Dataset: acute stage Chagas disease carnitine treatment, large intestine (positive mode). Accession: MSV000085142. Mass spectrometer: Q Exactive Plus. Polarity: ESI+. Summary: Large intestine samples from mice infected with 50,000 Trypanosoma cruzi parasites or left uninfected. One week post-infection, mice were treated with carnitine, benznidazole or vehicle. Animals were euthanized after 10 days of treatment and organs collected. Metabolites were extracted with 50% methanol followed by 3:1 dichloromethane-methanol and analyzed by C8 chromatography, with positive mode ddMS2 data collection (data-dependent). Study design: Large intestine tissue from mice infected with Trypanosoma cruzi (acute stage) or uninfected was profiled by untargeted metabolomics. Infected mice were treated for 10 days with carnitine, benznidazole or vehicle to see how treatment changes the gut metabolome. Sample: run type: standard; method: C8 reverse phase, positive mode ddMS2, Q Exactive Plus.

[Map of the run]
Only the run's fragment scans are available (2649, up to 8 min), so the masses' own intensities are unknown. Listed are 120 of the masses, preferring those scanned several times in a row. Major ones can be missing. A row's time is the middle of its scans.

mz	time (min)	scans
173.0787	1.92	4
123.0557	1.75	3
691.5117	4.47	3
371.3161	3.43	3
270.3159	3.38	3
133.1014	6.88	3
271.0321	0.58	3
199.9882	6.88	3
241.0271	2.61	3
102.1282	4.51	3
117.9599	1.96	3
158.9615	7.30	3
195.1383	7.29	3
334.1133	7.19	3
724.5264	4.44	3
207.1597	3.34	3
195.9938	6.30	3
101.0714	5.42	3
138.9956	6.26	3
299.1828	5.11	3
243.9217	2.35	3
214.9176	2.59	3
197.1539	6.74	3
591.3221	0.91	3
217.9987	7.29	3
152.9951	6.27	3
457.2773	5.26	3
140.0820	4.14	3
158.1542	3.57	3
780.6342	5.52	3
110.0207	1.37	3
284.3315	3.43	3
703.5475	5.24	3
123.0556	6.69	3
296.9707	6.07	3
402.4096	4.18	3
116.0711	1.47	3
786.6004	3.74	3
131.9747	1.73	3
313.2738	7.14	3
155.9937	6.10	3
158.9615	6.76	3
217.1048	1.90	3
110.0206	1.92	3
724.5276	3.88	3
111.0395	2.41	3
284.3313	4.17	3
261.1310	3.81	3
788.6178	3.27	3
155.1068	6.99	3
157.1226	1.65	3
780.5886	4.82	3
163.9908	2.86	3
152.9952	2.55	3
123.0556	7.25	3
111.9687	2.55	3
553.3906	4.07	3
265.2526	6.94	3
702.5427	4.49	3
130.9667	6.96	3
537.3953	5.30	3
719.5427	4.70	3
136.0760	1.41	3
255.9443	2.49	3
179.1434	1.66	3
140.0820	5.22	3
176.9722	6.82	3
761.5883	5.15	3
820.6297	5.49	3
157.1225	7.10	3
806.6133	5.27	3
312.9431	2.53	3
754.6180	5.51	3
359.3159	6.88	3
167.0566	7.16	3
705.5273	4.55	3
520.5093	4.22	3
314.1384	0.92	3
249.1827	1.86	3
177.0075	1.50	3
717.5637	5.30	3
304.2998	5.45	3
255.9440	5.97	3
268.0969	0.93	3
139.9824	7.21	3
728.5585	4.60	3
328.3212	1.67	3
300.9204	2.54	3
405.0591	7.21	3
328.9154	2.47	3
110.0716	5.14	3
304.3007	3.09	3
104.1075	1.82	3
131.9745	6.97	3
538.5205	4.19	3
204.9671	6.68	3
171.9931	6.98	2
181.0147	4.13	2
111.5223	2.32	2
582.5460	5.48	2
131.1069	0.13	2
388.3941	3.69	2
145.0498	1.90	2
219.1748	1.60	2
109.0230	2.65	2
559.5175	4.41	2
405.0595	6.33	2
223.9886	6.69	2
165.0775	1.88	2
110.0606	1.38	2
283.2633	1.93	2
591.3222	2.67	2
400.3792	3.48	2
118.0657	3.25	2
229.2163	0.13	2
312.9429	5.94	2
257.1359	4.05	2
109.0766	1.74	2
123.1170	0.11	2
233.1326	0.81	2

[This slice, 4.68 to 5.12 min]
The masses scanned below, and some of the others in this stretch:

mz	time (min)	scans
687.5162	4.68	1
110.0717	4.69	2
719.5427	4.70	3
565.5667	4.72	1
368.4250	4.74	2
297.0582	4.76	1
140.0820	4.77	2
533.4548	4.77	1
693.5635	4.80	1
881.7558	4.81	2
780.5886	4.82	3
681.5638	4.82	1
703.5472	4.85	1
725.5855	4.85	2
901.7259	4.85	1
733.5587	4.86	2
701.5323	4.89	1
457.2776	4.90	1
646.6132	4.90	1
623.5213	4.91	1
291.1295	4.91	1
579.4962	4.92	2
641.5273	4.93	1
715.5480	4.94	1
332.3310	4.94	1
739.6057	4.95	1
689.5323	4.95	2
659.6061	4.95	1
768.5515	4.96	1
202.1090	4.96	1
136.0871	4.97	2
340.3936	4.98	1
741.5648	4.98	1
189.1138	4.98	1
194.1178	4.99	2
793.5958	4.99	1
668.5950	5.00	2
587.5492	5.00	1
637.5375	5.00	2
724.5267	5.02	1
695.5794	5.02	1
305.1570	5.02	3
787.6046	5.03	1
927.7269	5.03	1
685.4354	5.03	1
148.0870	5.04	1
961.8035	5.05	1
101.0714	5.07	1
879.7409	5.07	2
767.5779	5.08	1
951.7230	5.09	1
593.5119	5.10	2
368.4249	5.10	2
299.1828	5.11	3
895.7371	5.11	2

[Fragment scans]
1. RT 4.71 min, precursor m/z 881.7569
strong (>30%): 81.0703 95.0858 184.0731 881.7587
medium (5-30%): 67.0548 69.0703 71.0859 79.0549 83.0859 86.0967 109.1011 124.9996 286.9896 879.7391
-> Low-mass fragments fit 109.1011 C8H13+, 95.0858 C7H11+, 86.0967 C5H12N+, 83.0859 C6H11+, 81.0703 C6H9+, 79.0549 C6H7+, 71.0859 C5H11+, 69.0703 C5H9+, 67.0548 C5H7+.

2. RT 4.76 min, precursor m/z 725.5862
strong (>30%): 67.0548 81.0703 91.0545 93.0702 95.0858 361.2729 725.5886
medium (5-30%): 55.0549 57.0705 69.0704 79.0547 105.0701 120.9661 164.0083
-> Low-mass fragments fit 105.0701 C8H9+, 95.0858 C7H11+, 93.0702 C7H9+, 91.0545 C7H7+, 81.0703 C6H9+, 79.0547 C6H7+, 69.0704 C5H9+, 67.0548 C5H7+, 57.0705 C4H9+, 55.0549 C4H7+.

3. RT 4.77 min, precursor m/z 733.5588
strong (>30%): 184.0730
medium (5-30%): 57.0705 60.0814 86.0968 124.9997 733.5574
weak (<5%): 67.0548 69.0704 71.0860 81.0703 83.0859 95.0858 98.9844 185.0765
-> Low-mass fragments fit 86.0968 C5H12N+, 60.0814 C3H10N+, 57.0705 C4H9+.

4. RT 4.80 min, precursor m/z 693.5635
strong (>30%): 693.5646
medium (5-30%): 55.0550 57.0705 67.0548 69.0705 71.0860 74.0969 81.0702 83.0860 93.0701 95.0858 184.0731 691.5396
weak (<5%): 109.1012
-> Low-mass fragments fit 109.1012 C8H13+, 95.0858 C7H11+, 93.0701 C7H9+, 83.0860 C6H11+, 81.0702 C6H9+, 74.0969 C4H12N+, 71.0860 C5H11+, 69.0705 C5H9+, 67.0548 C5H7+, 57.0705 C4H9+, 55.0550 C4H7+.

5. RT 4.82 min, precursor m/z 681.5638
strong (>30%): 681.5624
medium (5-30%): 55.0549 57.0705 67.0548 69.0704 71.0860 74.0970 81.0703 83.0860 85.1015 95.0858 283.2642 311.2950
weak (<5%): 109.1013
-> Low-mass fragments fit 109.1013 C8H13+, 95.0858 C7H11+, 85.1015 C6H13+, 83.0860 C6H11+, 81.0703 C6H9+, 74.0970 C4H12N+, 71.0860 C5H11+, 69.0704 C5H9+, 67.0548 C5H7+, 57.0705 C4H9+, 55.0549 C4H7+.

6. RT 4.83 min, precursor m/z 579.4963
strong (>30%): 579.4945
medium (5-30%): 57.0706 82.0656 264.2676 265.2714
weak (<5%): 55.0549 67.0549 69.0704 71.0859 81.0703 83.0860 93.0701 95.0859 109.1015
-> Low-mass fragments fit 109.1015 C8H13+, 95.0859 C7H11+, 93.0701 C7H9+, 83.0860 C6H11+, 82.0656 C5H8N+, 81.0703 C6H9+, 71.0859 C5H11+, 69.0704 C5H9+, 67.0549 C5H7+, 57.0706 C4H9+, 55.0549 C4H7+.

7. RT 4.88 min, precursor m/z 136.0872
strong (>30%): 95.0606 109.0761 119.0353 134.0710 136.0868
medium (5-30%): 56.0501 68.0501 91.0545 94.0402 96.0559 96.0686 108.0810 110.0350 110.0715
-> Composition C7H10N3+; not identified further. (p = 0.97).
Assigned peaks:
56.0501 C3H6N+ (loss of C4H4N2)
68.0501 C4H6N+ (loss of C3H4N2)
94.0402 C4H4N3+ (loss of C3H6)
95.0606 C5H7N2+ (loss of C2H3N)
96.0559 C4H6N3+ (loss of C3H4)
109.0761 C6H9N2+ (loss of HCN)
110.0715 C5H8N3+ (loss of C2H2)
136.0868 precursor

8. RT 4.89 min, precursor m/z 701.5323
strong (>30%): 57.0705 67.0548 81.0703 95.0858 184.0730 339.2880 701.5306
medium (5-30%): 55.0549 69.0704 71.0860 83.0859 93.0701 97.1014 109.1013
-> Low-mass fragments fit 109.1013 C8H13+, 97.1014 C7H13+, 95.0858 C7H11+, 93.0701 C7H9+, 83.0859 C6H11+, 81.0703 C6H9+, 71.0860 C5H11+, 69.0704 C5H9+, 67.0548 C5H7+, 57.0705 C4H9+, 55.0549 C4H7+.

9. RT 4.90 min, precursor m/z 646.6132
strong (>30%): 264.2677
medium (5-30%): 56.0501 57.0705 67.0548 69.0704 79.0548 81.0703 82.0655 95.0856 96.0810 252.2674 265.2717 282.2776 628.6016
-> Lipid: Cer 18:1;O2/24:2 (C42H79NO3, [M+H]+). Double-bond positions are not determined.
Assigned peaks:
56.0501 C3H6N+
57.0705 C4H9+
67.0548 C5H7+
69.0704 C5H9+
79.0548 C6H7+
81.0703 C6H9+
82.0655 C5H8N+
95.0856 C7H11+
96.0810 C6H10N+
628.6016 C42H78NO2+ (loss of H2O)

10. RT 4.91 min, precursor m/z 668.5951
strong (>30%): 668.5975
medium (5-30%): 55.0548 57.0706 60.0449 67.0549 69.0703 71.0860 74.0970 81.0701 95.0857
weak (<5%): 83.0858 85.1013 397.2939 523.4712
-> Lipid Cer 42:3;O2 (C42H79NO3, [M+Na]+); chains and positions are not fixed. Another ion of the same compound would help confirm this. (p = 0.92).
Assigned peaks:
55.0548 C4H7+
57.0706 C4H9+
60.0449 C2H6NO+
67.0549 C5H7+
69.0703 C5H9+
71.0860 C5H11+
74.0970 C4H12N+
81.0701 C6H9+
83.0858 C6H11+
85.1013 C6H13+
95.0857 C7H11+
523.4712 C34H62NNaO+•
668.5975 precursor

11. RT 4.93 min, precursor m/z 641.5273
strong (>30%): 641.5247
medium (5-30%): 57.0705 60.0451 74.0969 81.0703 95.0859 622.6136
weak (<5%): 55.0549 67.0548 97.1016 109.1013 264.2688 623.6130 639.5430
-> Low-mass fragments fit 109.1013 C8H13+, 97.1016 C7H13+, 95.0859 C7H11+, 81.0703 C6H9+, 74.0969 C4H12N+, 67.0548 C5H7+, 60.0451 C2H6NO+, 57.0705 C4H9+, 55.0549 C4H7+.

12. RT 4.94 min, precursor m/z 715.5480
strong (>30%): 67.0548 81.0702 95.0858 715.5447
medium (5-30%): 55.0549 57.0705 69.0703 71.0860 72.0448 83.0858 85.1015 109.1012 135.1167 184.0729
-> Formula candidates: C39H75N2O9+, score 0.23. Low-mass fragments fit 135.1167 C10H15+, 109.1012 C8H13+, 95.0858 C7H11+, 85.1015 C6H13+, 83.0858 C6H11+, 81.0702 C6H9+, 72.0448 C3H6NO+, 71.0860 C5H11+, 69.0703 C5H9+, 67.0548 C5H7+, 57.0705 C4H9+, 55.0549 C4H7+.

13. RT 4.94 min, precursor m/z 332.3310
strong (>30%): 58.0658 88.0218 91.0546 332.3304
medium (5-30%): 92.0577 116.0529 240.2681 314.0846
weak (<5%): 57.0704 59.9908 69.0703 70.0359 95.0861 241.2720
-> [M]+ of C23H42N; probably Benzyl-dimethyl-tetradecylammonium, CCCCCCCCCCCCCC[N+](C)(C)Cc1ccccc1 or a near isomer. (p = 0.79).
Assigned peaks:
57.0704 C4H9+
58.0658 C3H8N+
91.0546 C7H7+
240.2681 C16H34N+ (loss of C7H8)
332.3304 precursor

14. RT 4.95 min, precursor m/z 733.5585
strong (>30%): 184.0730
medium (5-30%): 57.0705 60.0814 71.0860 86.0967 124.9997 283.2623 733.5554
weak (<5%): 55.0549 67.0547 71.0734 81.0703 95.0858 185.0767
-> Low-mass fragments fit 86.0967 C5H12N+, 71.0860 C5H11+, 60.0814 C3H10N+, 57.0705 C4H9+.

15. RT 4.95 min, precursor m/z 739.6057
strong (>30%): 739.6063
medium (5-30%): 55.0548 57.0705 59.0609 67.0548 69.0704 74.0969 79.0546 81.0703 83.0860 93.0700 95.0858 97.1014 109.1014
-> Low-mass fragments fit 109.1014 C8H13+, 97.1014 C7H13+, 95.0858 C7H11+, 93.0700 C7H9+, 83.0860 C6H11+, 81.0703 C6H9+, 79.0546 C6H7+, 74.0969 C4H12N+, 69.0704 C5H9+, 67.0548 C5H7+, 59.0609 C2H7N2+, 57.0705 C4H9+, 55.0548 C4H7+.

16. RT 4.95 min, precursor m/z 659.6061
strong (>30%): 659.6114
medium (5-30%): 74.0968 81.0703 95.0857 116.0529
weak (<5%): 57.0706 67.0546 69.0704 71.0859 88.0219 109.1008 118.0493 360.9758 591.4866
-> Low-mass fragments fit 109.1008 C8H13+, 95.0857 C7H11+, 81.0703 C6H9+, 74.0968 C4H12N+, 71.0859 C5H11+, 69.0704 C5H9+, 67.0546 C5H7+, 57.0706 C4H9+.

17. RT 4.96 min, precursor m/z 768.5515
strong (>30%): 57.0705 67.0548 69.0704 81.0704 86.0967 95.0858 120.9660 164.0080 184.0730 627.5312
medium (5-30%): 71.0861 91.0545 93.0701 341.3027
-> Ion formula probably C41H80NNaO8P+. (p = 0.58).
Assigned peaks:
57.0705 C4H9+
67.0548 C5H7+
69.0704 C5H9+
71.0861 C5H11+
81.0704 C6H9+
86.0967 C5H12N+
91.0545 C7H7+
93.0701 C7H9+
95.0858 C7H11+
164.0080 C2H8NNaO4P+
627.5312 C39H72NaO4+

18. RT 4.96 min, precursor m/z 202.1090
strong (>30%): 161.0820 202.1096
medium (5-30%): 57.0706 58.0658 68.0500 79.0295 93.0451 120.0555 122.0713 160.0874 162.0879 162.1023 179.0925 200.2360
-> Composition C10H12N5+; not identified further. This scan alone may not settle the call. (p = 0.98).
Assigned peaks:
57.0706 C4H9+
58.0658 C3H8N+
68.0500 C4H6N+
79.0295 C4H3N2+
93.0451 C5H5N2+
120.0555 C6H6N3+ (loss of C4H6N2)
122.0713 C6H8N3+ (loss of C4H4N2)
160.0874 C9H10N3+ (loss of CH2N2)
161.0820 C8H9N4+ (loss of C2H3N)
162.1023 C9H12N3+ (loss of CN2)
202.1096 precursor

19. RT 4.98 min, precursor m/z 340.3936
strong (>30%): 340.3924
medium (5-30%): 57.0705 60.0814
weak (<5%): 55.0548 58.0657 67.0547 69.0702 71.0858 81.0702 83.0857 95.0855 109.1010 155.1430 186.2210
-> Composition C23H50N+; not identified further. (p = 1.00).
Assigned peaks:
55.0548 C4H7+
57.0705 C4H9+
58.0657 C3H8N+
60.0814 C3H10N+
69.0702 C5H9+
71.0858 C5H11+
83.0857 C6H11+
186.2210 C12H28N+
340.3924 precursor

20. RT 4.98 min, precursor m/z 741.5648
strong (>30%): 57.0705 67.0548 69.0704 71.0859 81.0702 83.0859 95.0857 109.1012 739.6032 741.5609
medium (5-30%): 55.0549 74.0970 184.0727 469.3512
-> Low-mass fragments fit 109.1012 C8H13+, 95.0857 C7H11+, 83.0859 C6H11+, 81.0702 C6H9+, 74.0970 C4H12N+, 71.0859 C5H11+, 69.0704 C5H9+, 67.0548 C5H7+, 57.0705 C4H9+, 55.0549 C4H7+.

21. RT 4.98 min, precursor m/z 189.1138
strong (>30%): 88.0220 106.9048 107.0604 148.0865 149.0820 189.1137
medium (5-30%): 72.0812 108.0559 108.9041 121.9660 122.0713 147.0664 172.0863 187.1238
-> Ion formula probably C10H13N4+. (p = 0.78).
Assigned peaks:
72.0812 C4H10N+
107.0604 C6H7N2+ (loss of C4H6N2)
108.0559 C5H6N3+ (loss of C5H7N)
122.0713 C6H8N3+ (loss of C4H5N)
147.0664 C7H7N4+ (loss of C3H6)
148.0865 C8H10N3+ (loss of C2H3N)
149.0820 C7H9N4+ (loss of C3H4)
172.0863 C10H10N3+ (loss of NH3)
189.1137 precursor

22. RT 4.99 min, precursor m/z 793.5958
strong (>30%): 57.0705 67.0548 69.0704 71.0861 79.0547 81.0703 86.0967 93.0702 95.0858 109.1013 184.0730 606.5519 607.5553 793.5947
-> A weak lead: PC O-38:6, C46H82NO7P, [M+H]+. What was isolated is the M+1 isotope of that ion. (p = 0.51)

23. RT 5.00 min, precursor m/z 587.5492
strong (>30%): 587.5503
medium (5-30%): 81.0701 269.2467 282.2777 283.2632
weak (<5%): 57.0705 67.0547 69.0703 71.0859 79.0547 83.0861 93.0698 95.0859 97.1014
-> Low-mass fragments fit 97.1014 C7H13+, 95.0859 C7H11+, 93.0698 C7H9+, 83.0861 C6H11+, 81.0701 C6H9+, 79.0547 C6H7+, 71.0859 C5H11+, 69.0703 C5H9+, 67.0547 C5H7+, 57.0705 C4H9+.

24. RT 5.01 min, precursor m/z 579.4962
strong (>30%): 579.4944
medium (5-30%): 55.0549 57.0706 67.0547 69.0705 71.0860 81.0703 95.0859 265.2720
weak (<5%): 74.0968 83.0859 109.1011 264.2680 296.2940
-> Low-mass fragments fit 109.1011 C8H13+, 95.0859 C7H11+, 83.0859 C6H11+, 81.0703 C6H9+, 74.0968 C4H12N+, 71.0860 C5H11+, 69.0705 C5H9+, 67.0547 C5H7+, 57.0706 C4H9+, 55.0549 C4H7+.

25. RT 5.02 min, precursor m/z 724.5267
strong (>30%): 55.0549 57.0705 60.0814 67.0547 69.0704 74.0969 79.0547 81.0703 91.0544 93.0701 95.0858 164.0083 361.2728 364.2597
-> Lipid PE O-36:5 (C41H74NO7P, [M+H]+); chains and positions are not fixed. (p = 0.94).
Assigned peaks:
55.0549 C4H7+
57.0705 C4H9+
60.0814 C3H10N+
67.0547 C5H7+
69.0704 C5H9+
74.0969 C4H12N+
79.0547 C6H7+
81.0703 C6H9+
91.0544 C7H7+
93.0701 C7H9+
95.0858 C7H11+
361.2728 C23H37O3+
364.2597 C22H36O4+•

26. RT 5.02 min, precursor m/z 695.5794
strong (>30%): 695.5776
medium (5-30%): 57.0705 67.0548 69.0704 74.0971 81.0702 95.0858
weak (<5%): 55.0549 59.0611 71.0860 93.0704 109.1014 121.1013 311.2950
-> Low-mass fragments fit 121.1013 C9H13+, 109.1014 C8H13+, 95.0858 C7H11+, 93.0704 C7H9+, 81.0702 C6H9+, 74.0971 C4H12N+, 71.0860 C5H11+, 69.0704 C5H9+, 67.0548 C5H7+, 59.0611 C2H7N2+, 57.0705 C4H9+, 55.0549 C4H7+.

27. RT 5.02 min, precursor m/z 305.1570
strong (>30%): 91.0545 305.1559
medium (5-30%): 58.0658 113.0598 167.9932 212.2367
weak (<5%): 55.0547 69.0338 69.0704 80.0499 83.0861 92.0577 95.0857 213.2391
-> Low-mass fragments fit 113.0598 C6H9O2+, 91.0545 C7H7+, 58.0658 C3H8N+.

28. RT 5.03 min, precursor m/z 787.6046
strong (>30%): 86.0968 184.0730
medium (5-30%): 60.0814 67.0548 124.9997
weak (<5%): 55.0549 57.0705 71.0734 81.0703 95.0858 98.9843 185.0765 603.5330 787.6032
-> Ion formula probably C44H85NO8P+. What was isolated is the M+1 isotope of that ion. (p = 0.78)

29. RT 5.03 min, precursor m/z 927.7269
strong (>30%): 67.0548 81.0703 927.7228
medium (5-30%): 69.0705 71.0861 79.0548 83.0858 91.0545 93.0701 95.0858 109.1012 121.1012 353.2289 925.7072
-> Low-mass fragments fit 121.1012 C9H13+, 109.1012 C8H13+, 95.0858 C7H11+, 93.0701 C7H9+, 91.0545 C7H7+, 83.0858 C6H11+, 81.0703 C6H9+, 79.0548 C6H7+, 71.0861 C5H11+, 69.0705 C5H9+, 67.0548 C5H7+.

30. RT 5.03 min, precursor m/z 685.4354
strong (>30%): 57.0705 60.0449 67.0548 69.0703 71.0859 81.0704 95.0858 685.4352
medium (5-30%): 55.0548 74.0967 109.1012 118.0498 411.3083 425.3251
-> Low-mass fragments fit 118.0498 C4H8NO3+, 109.1012 C8H13+, 95.0858 C7H11+, 81.0704 C6H9+, 74.0967 C4H12N+, 71.0859 C5H11+, 69.0703 C5H9+, 67.0548 C5H7+, 60.0449 C2H6NO+, 57.0705 C4H9+, 55.0548 C4H7+.

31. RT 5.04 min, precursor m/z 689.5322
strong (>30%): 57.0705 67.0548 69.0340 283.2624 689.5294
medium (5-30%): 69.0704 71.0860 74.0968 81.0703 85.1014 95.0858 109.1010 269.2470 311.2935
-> Low-mass fragments fit 109.1010 C8H13+, 95.0858 C7H11+, 85.1014 C6H13+, 81.0703 C6H9+, 74.0968 C4H12N+, 71.0860 C5H11+, 69.0704 C5H9+, 69.0340 C4H5O+, 67.0548 C5H7+, 57.0705 C4H9+.

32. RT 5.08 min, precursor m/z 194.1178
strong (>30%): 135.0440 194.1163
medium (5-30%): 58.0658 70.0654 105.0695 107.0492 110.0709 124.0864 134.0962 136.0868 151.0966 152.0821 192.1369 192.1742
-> Mass differences fit C3H9N to 135.0440, C2H4O2 to 134.0962. Low-mass fragments fit 152.0821 C7H10N3O+, 136.0868 C7H10N3+, 134.0962 C9H12N+, 107.0492 C7H7O+, 105.0695 C8H9+, 70.0654 C4H8N+, 58.0658 C3H8N+.

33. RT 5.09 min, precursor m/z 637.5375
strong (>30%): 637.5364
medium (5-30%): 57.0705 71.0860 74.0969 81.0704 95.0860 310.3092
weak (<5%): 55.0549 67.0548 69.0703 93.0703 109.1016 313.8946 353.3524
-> Low-mass fragments fit 109.1016 C8H13+, 95.0860 C7H11+, 93.0703 C7H9+, 81.0704 C6H9+, 74.0969 C4H12N+, 71.0860 C5H11+, 69.0703 C5H9+, 67.0548 C5H7+, 57.0705 C4H9+, 55.0549 C4H7+.

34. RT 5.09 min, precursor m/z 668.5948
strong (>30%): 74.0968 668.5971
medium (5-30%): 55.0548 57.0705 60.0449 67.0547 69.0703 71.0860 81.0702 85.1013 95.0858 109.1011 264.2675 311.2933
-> Probably Cer 42:3;O2, C42H79NO3, as [M+Na]+. Another ion of the same compound would help confirm this. (p = 0.86).
Assigned peaks:
55.0548 C4H7+
57.0705 C4H9+
60.0449 C2H6NO+
67.0547 C5H7+
69.0703 C5H9+
71.0860 C5H11+
74.0968 C4H12N+
81.0702 C6H9+
85.1013 C6H13+
95.0858 C7H11+
109.1011 C8H13+
264.2675 C16H35NNa+
668.5971 precursor

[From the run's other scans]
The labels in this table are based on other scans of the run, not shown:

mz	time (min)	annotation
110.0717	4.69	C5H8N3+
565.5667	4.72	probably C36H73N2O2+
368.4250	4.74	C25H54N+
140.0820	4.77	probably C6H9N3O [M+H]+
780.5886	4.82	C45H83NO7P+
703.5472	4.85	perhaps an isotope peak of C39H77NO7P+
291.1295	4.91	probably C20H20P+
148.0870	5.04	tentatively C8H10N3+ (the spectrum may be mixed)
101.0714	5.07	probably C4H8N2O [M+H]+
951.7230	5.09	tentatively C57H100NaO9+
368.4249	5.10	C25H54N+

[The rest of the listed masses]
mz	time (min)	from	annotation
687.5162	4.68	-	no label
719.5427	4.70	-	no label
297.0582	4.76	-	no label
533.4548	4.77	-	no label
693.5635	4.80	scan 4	no label
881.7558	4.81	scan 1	no label
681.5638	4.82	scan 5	no label
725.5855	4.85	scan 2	no label
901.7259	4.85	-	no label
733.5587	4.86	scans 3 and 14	no label
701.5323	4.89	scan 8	no label
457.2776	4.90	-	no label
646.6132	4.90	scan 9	Cer 18:1;O2/24:2, C42H79NO3 [M+H]+
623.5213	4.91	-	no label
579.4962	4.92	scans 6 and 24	no label
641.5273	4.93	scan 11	no label
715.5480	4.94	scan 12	no label
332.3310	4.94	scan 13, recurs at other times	likely Benzyl-dimethyl-tetradecylammonium or an isomer, C23H42N [M]+, usually a lab contaminant (perhaps background, or a peak's tail)
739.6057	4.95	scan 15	no label
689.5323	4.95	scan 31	no label
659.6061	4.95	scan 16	no label
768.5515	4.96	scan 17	tentatively C41H80NNaO8P+
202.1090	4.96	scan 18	probably C10H12N5+
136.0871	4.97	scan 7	C7H10N3+
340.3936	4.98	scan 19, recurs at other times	C23H50N+ (perhaps background, or a peak's tail)
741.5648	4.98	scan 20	no label
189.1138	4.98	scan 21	tentatively C10H13N4+
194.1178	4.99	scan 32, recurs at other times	no label (perhaps background, or a peak's tail)
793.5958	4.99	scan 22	perhaps an isotope peak of C46H83NO7P+
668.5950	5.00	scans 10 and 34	likely Cer 42:3;O2, C42H79NO3 [M+Na]+
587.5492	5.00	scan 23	no label
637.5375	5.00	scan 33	no label
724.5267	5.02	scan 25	PE O-36:5, C41H74NO7P [M+H]+
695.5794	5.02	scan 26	no label
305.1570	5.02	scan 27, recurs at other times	no label (perhaps background, or a peak's tail)
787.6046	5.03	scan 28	perhaps an isotope peak of C44H85NO8P+
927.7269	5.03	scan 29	no label
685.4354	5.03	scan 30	no label
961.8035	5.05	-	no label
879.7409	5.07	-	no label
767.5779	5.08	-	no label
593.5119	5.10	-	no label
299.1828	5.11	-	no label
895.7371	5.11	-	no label